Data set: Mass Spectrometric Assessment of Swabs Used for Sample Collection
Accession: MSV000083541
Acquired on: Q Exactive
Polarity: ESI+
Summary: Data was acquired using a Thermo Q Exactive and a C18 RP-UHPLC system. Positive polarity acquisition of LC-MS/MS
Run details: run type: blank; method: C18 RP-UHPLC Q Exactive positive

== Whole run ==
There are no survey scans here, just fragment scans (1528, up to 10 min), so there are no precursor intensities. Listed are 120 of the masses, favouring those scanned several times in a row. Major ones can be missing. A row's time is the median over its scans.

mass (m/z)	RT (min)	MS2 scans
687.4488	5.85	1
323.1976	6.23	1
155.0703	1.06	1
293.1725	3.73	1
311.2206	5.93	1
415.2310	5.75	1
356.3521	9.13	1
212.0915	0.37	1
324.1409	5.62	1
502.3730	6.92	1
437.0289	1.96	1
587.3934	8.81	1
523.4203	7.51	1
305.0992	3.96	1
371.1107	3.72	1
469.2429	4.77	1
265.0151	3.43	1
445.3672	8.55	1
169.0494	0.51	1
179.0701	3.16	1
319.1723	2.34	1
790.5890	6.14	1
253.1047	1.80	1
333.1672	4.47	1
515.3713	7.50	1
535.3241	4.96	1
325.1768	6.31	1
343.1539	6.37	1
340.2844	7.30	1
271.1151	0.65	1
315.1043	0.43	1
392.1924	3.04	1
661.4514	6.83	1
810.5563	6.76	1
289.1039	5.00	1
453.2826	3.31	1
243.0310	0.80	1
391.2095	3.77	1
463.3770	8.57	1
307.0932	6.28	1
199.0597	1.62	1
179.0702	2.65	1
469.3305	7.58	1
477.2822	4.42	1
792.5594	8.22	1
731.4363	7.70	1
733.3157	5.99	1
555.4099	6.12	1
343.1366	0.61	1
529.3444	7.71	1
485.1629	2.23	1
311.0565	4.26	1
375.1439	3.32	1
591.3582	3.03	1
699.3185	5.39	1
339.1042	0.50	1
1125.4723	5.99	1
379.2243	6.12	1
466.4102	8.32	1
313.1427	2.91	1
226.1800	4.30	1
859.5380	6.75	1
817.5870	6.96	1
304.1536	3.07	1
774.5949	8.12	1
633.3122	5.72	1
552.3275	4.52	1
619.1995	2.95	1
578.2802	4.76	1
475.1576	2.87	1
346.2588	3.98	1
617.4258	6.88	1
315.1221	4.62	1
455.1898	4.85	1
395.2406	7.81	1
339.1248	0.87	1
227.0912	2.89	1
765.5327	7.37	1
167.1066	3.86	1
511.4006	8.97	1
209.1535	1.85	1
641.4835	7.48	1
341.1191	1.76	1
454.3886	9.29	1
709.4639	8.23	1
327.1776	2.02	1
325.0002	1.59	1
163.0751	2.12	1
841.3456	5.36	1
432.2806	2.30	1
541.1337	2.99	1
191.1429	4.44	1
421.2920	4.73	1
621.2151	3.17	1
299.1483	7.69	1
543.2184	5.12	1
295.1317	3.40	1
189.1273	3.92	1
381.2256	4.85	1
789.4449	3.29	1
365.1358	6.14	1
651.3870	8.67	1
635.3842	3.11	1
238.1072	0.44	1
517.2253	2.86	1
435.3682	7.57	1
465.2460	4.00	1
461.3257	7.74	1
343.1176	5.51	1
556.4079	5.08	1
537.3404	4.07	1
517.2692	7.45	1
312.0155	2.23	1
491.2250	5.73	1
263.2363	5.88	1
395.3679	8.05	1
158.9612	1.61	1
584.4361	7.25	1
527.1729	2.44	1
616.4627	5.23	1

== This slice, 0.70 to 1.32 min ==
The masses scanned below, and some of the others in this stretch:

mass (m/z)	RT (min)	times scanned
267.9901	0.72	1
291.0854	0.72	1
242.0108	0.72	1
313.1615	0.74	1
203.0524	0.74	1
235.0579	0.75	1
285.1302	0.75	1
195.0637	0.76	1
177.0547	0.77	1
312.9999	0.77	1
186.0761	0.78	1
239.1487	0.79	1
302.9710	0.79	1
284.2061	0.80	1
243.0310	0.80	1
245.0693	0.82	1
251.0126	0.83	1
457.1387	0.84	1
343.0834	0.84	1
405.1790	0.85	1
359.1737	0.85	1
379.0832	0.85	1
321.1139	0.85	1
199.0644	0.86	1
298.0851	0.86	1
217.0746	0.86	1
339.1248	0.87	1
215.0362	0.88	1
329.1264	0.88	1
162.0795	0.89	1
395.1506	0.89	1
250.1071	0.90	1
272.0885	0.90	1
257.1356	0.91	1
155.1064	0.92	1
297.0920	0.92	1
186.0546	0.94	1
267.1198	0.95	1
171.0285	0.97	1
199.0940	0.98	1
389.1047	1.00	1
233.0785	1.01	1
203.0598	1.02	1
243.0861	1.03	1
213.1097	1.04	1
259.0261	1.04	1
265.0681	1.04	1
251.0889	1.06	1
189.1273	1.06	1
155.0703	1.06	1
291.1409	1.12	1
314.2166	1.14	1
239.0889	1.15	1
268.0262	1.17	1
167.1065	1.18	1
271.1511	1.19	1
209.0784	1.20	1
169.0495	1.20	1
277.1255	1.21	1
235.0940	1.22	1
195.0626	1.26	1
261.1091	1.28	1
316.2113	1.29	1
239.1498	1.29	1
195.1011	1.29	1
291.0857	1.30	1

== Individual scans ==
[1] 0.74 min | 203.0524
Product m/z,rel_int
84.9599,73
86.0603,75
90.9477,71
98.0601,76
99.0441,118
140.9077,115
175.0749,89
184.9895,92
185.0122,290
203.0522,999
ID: Fragments with one fitting formula: 98.0601 C5H8NO+. Formula: undetermined. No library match.

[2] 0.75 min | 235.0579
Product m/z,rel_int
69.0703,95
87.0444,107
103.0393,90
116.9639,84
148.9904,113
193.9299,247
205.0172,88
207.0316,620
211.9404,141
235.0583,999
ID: Reads as siloxane background ion. A better scan would help confirm this. Confidence 0.93.

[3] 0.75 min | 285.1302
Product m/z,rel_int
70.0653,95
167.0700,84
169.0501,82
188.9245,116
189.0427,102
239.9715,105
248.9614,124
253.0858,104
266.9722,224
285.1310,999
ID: Fragments with one fitting formula: 70.0653 C4H8N+. Formula: undetermined. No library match.

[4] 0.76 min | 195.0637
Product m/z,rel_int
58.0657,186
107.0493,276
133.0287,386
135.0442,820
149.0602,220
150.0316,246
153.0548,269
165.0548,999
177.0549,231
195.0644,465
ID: Likely formula C10H10O4 ([M+H]+, ion C10H11O4+). Confidence 0.80.
Assigned peaks:
107.0493 C7H7O+ loss of C3H4O3
133.0287 C8H5O2+ loss of C2H6O2
135.0442 C8H7O2+ loss of C2H4O2
149.0602 C9H9O2+ loss of CH2O2
150.0316 C8H6O3+•
153.0548 C8H9O3+ loss of C2H2O
165.0548 C9H9O3+ loss of CH2O
177.0549 C10H9O3+ loss of H2O
195.0644 precursor

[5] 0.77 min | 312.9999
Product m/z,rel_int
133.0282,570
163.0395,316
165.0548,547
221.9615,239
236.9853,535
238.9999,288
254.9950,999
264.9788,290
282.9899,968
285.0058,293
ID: Reads as metal adduct ion. Confidence 0.53.

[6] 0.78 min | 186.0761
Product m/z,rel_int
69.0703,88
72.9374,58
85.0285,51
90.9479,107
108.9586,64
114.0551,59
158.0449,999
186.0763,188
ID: Likely formula C8H11NO4 ([M+H]+, ion C8H12NO4+). Confidence 0.92.
Assigned peaks:
69.0703 C5H9+ loss of C3H3NO4
85.0285 C4H5O2+ loss of C4H7NO2
114.0551 C5H8NO2+ loss of C3H4O2
158.0449 C6H8NO4+ loss of C2H4
186.0763 precursor

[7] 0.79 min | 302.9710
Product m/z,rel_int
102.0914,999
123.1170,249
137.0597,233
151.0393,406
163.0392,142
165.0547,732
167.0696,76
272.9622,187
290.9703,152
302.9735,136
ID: Precursor loses CH2O to 272.9622. Fragments with one fitting formula: 102.0914 C5H12NO+. Formula: undetermined. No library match.

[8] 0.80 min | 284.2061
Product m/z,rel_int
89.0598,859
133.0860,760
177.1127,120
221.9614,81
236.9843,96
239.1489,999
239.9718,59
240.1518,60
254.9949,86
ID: [M+NH4]+ of C12H26O6; best candidate, uncertain: 3,6,9,12,15-Pentaoxaheptadecan-1-ol, CCOCCOCCOCCOCCOCCO. Confidence 0.53. Likely class: Organooxygen compounds.
Possible structures for C12H26O6 [M+NH4]+ (probability):
0.53 3,6,9,12,15-Pentaoxaheptadecan-1-ol, CCOCCOCCOCCOCCOCCO
0.47 none of these
Assigned peaks:
89.0598 C4H9O2+
133.0860 C6H13O3+
239.1489 C10H23O6+ loss of C2H7N

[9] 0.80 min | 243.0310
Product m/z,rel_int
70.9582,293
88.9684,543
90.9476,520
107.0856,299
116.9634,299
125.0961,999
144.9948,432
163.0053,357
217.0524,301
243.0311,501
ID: Reads as iron adduct ion (FeC9H15O4+). Confidence 0.90.

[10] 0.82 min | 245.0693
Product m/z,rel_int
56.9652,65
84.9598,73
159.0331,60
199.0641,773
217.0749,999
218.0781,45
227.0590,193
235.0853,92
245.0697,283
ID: Reads as metal adduct ion. Confidence 0.85.

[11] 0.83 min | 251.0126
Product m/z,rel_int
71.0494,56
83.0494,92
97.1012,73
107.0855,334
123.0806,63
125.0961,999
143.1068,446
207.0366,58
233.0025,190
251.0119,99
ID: Precursor loses H2O to 233.0025. Formula: undetermined. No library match.

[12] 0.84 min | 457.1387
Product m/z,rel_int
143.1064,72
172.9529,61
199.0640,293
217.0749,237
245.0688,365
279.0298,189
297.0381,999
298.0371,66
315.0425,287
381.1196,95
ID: Formula candidates: C18H25N4O8S+ 0.25. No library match.

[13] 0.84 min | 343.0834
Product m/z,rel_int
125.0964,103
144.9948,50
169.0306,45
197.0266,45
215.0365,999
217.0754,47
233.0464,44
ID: Fragments with one fitting formula: 125.0964 C8H13O+. Formula candidates: C14H16N4NaO3S+ 0.13. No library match.

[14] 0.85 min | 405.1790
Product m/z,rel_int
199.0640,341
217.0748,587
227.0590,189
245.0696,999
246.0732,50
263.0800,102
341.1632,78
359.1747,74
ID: Formula candidates: C16H29N4O6S+ 0.08. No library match.

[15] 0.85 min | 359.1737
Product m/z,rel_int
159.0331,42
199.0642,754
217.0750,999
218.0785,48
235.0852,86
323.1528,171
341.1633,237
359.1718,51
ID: Precursor loses H2O to 341.1633, 2 H2O to 323.1528. Formula candidates: C14H33O6P2+ 0.54; C15H27N4O4S+ 0.09. Top candidate: [M+H]+ of C14H32O6P2. If C14H33O6P2+: fragment formulas: 341.1633 C14H31O5P2+, 323.1528 C14H29O4P2+, 235.0852 C6H21O5P2+, 217.0750 C6H19O4P2+, 199.0642 C6H17O3P2+, 159.0331 C3H13O3P2+. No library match.

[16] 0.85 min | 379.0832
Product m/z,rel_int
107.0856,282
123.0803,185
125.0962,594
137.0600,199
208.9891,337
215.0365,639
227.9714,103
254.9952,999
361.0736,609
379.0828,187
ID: Precursor loses H2O to 361.0736. Fragments with one fitting formula: 125.0962 C8H13O+, 107.0856 C8H11+. Formula: undetermined. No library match.

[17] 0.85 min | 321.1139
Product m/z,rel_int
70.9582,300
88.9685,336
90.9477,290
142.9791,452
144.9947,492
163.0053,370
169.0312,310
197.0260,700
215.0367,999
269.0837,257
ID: Reads as iron adduct ion (FeC16H25O3+). Confidence 0.92.

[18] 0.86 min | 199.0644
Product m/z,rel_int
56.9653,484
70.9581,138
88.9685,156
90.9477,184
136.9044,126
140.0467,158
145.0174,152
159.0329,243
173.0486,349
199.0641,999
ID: Formula: undetermined. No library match.

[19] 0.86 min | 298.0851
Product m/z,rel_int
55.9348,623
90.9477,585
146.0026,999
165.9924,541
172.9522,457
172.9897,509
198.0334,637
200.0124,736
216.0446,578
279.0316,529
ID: Reads as iron adduct ion (FeC12H19N4Na+). Confidence 0.91.

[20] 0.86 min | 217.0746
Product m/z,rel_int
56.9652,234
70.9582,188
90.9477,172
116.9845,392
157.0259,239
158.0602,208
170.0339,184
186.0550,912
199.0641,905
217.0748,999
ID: Reads as calcium adduct ion (CaC9H16NONa+). Confidence 0.58.

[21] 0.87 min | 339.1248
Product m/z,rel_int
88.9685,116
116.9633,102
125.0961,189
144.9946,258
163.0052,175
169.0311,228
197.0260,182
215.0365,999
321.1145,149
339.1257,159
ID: Reads as iron adduct ion (FeC16H27O4+). Confidence 0.82.

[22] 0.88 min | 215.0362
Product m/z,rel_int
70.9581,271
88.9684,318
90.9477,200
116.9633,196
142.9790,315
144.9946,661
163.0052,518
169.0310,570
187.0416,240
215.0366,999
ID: Reads as iron adduct ion (FeC8H15O3+). Confidence 0.95.

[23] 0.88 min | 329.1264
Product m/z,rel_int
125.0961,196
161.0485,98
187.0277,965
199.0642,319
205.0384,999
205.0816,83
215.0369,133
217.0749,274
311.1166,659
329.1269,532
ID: Precursor loses H2O to 311.1166. Fragments with one fitting formula: 125.0961 C8H13O+. Formula: undetermined. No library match.

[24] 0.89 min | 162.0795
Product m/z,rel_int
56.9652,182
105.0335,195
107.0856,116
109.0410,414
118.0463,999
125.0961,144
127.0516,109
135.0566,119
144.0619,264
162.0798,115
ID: Formula: undetermined. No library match.

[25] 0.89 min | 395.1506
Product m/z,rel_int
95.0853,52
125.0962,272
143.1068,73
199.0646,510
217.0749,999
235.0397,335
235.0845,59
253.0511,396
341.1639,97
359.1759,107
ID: Precursor loses HCl to 359.1759. Fragments with one fitting formula: 143.1068 C8H15O2+, 125.0962 C8H13O+, 95.0853 C7H11+. Formula: undetermined. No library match.

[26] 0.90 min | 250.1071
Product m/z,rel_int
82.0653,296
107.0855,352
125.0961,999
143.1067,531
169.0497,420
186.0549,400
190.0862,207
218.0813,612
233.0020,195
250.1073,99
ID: Likely formula C13H15NO4 ([M+H]+, ion C13H16NO4+). Confidence 0.74.
Assigned peaks:
82.0653 C5H8N+ loss of C8H8O4
107.0855 C8H11+ loss of C5H5NO4
125.0961 C8H13O+ loss of C5H3NO3
169.0497 C8H9O4+ loss of C5H7N
186.0549 C11H8NO2+
190.0862 C11H12NO2+ loss of C2H4O2
218.0813 C12H12NO3+ loss of CH4O
250.1073 precursor

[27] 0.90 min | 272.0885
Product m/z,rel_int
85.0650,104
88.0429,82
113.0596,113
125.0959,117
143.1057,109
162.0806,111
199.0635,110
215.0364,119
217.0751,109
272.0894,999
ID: Comes out with scan 26, and the two masses fit one molecule, C13H15NO4, as [M+H]+ there and [M+Na]+ here. So this ion is probably C13H15NNaO4+.

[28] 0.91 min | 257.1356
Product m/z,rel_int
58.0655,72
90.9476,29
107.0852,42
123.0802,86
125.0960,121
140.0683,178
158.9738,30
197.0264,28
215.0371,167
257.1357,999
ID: Fragments with one fitting formula: 107.0852 C8H11+, 58.0655 C3H8N+. Formula: undetermined. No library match.

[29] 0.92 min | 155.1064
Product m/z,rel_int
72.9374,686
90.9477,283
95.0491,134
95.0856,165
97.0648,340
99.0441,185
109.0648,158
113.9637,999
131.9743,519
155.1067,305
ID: Likely formula C9H14O2 ([M+H]+, ion C9H15O2+). Much of the strong signal is not assigned to this ion.

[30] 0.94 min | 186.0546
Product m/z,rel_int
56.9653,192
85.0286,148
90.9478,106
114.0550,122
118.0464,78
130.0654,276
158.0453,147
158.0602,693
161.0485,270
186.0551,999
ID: Ion formula C11H8NO2+; adduct and structure open.

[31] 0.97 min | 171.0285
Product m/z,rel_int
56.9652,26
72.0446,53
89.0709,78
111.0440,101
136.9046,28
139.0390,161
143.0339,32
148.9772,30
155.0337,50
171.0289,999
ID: Likely formula C7H6O5 ([M+H]+, ion C7H7O5+).

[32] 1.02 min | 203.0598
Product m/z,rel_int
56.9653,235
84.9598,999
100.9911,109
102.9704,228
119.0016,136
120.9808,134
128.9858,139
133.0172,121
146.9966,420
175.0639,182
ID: Reads as calcium adduct ion (CaC7H15O4+). Confidence 0.83.

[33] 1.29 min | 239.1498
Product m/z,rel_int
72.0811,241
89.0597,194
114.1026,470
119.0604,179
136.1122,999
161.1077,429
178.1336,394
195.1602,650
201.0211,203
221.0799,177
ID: Ion formula C11H19N4O2+; adduct and structure open. Confidence 0.98.
Assigned peaks:
72.0811 C4H10N+ loss of C7H9N3O2
114.1026 C5H12N3+ loss of C6H7NO2
119.0604 C7H7N2+ loss of C4H12N2O2
136.1122 C9H14N+ loss of C2H5N3O2
161.1077 C10H13N2+ loss of CH6N2O2
178.1336 C10H16N3+ loss of CH3NO2
195.1602 C10H19N4+ loss of CO2

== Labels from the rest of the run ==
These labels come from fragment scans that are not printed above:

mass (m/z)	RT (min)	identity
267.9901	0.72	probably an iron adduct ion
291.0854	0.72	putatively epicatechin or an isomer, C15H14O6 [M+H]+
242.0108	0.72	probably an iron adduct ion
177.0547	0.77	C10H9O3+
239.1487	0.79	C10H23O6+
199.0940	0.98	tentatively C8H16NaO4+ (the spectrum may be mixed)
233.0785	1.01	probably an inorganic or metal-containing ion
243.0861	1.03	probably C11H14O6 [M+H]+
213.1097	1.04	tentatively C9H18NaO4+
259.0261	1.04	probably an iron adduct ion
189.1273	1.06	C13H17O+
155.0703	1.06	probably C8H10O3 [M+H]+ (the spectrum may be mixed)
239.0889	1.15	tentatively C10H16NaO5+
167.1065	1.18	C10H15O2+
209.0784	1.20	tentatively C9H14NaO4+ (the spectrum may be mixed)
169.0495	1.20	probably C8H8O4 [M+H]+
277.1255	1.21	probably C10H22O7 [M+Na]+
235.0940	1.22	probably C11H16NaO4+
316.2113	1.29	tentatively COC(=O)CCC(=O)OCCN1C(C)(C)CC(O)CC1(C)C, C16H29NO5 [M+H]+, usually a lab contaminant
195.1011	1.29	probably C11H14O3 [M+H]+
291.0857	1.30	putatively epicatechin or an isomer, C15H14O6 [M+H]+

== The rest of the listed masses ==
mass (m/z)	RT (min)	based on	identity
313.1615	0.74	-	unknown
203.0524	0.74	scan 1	unknown
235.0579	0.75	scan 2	probably a siloxane background ion
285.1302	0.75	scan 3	unknown
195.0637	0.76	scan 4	probably C10H10O4 [M+H]+
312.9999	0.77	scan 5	probably a metal adduct ion
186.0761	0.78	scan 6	probably C8H11NO4 [M+H]+
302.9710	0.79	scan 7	unknown
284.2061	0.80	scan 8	tentatively 3,6,9,12,15-Pentaoxaheptadecan-1-ol, C12H26O6 [M+NH4]+, usually a lab contaminant
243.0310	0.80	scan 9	probably an iron adduct ion
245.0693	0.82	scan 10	probably a metal adduct ion
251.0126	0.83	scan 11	unknown
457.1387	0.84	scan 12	unknown
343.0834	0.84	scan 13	unknown
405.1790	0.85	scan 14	unknown
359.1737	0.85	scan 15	unknown
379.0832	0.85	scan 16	unknown
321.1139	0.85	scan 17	probably an iron adduct ion
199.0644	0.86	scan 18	unknown
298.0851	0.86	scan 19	probably an iron adduct ion
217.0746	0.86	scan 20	probably a calcium adduct ion
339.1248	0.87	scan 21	probably an iron adduct ion
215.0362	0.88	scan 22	probably an iron adduct ion
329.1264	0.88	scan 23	unknown
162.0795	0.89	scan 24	unknown
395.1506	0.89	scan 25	unknown
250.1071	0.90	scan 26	probably C13H15NO4 [M+H]+
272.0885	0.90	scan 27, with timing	probably [M+Na]+ of the molecule that gives 250.1071 (C13H15NO4)
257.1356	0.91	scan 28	unknown
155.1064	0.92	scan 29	probably C9H14O2 [M+H]+ (the spectrum may be mixed)
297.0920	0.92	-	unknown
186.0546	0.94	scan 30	probably C11H8NO2+
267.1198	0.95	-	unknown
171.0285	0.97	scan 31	probably C7H6O5 [M+H]+
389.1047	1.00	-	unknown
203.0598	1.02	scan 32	probably a calcium adduct ion
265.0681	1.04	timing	probably [M+Na]+ of the molecule that gives 243.0861 (C11H14O6)
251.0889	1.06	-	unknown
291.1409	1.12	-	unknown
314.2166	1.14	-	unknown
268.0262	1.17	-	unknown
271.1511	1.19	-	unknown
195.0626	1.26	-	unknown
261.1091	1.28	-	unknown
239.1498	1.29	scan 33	C11H19N4O2+

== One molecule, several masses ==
- At 0.90 min, 2 masses probably come from one molecule, C13H15NO4: 250.1071 [M+H]+ and 272.0885 [M+Na]+.
- At 1.03 min, 2 masses probably come from one molecule, C11H14O6: 243.0861 [M+H]+ and 265.0681 [M+Na]+.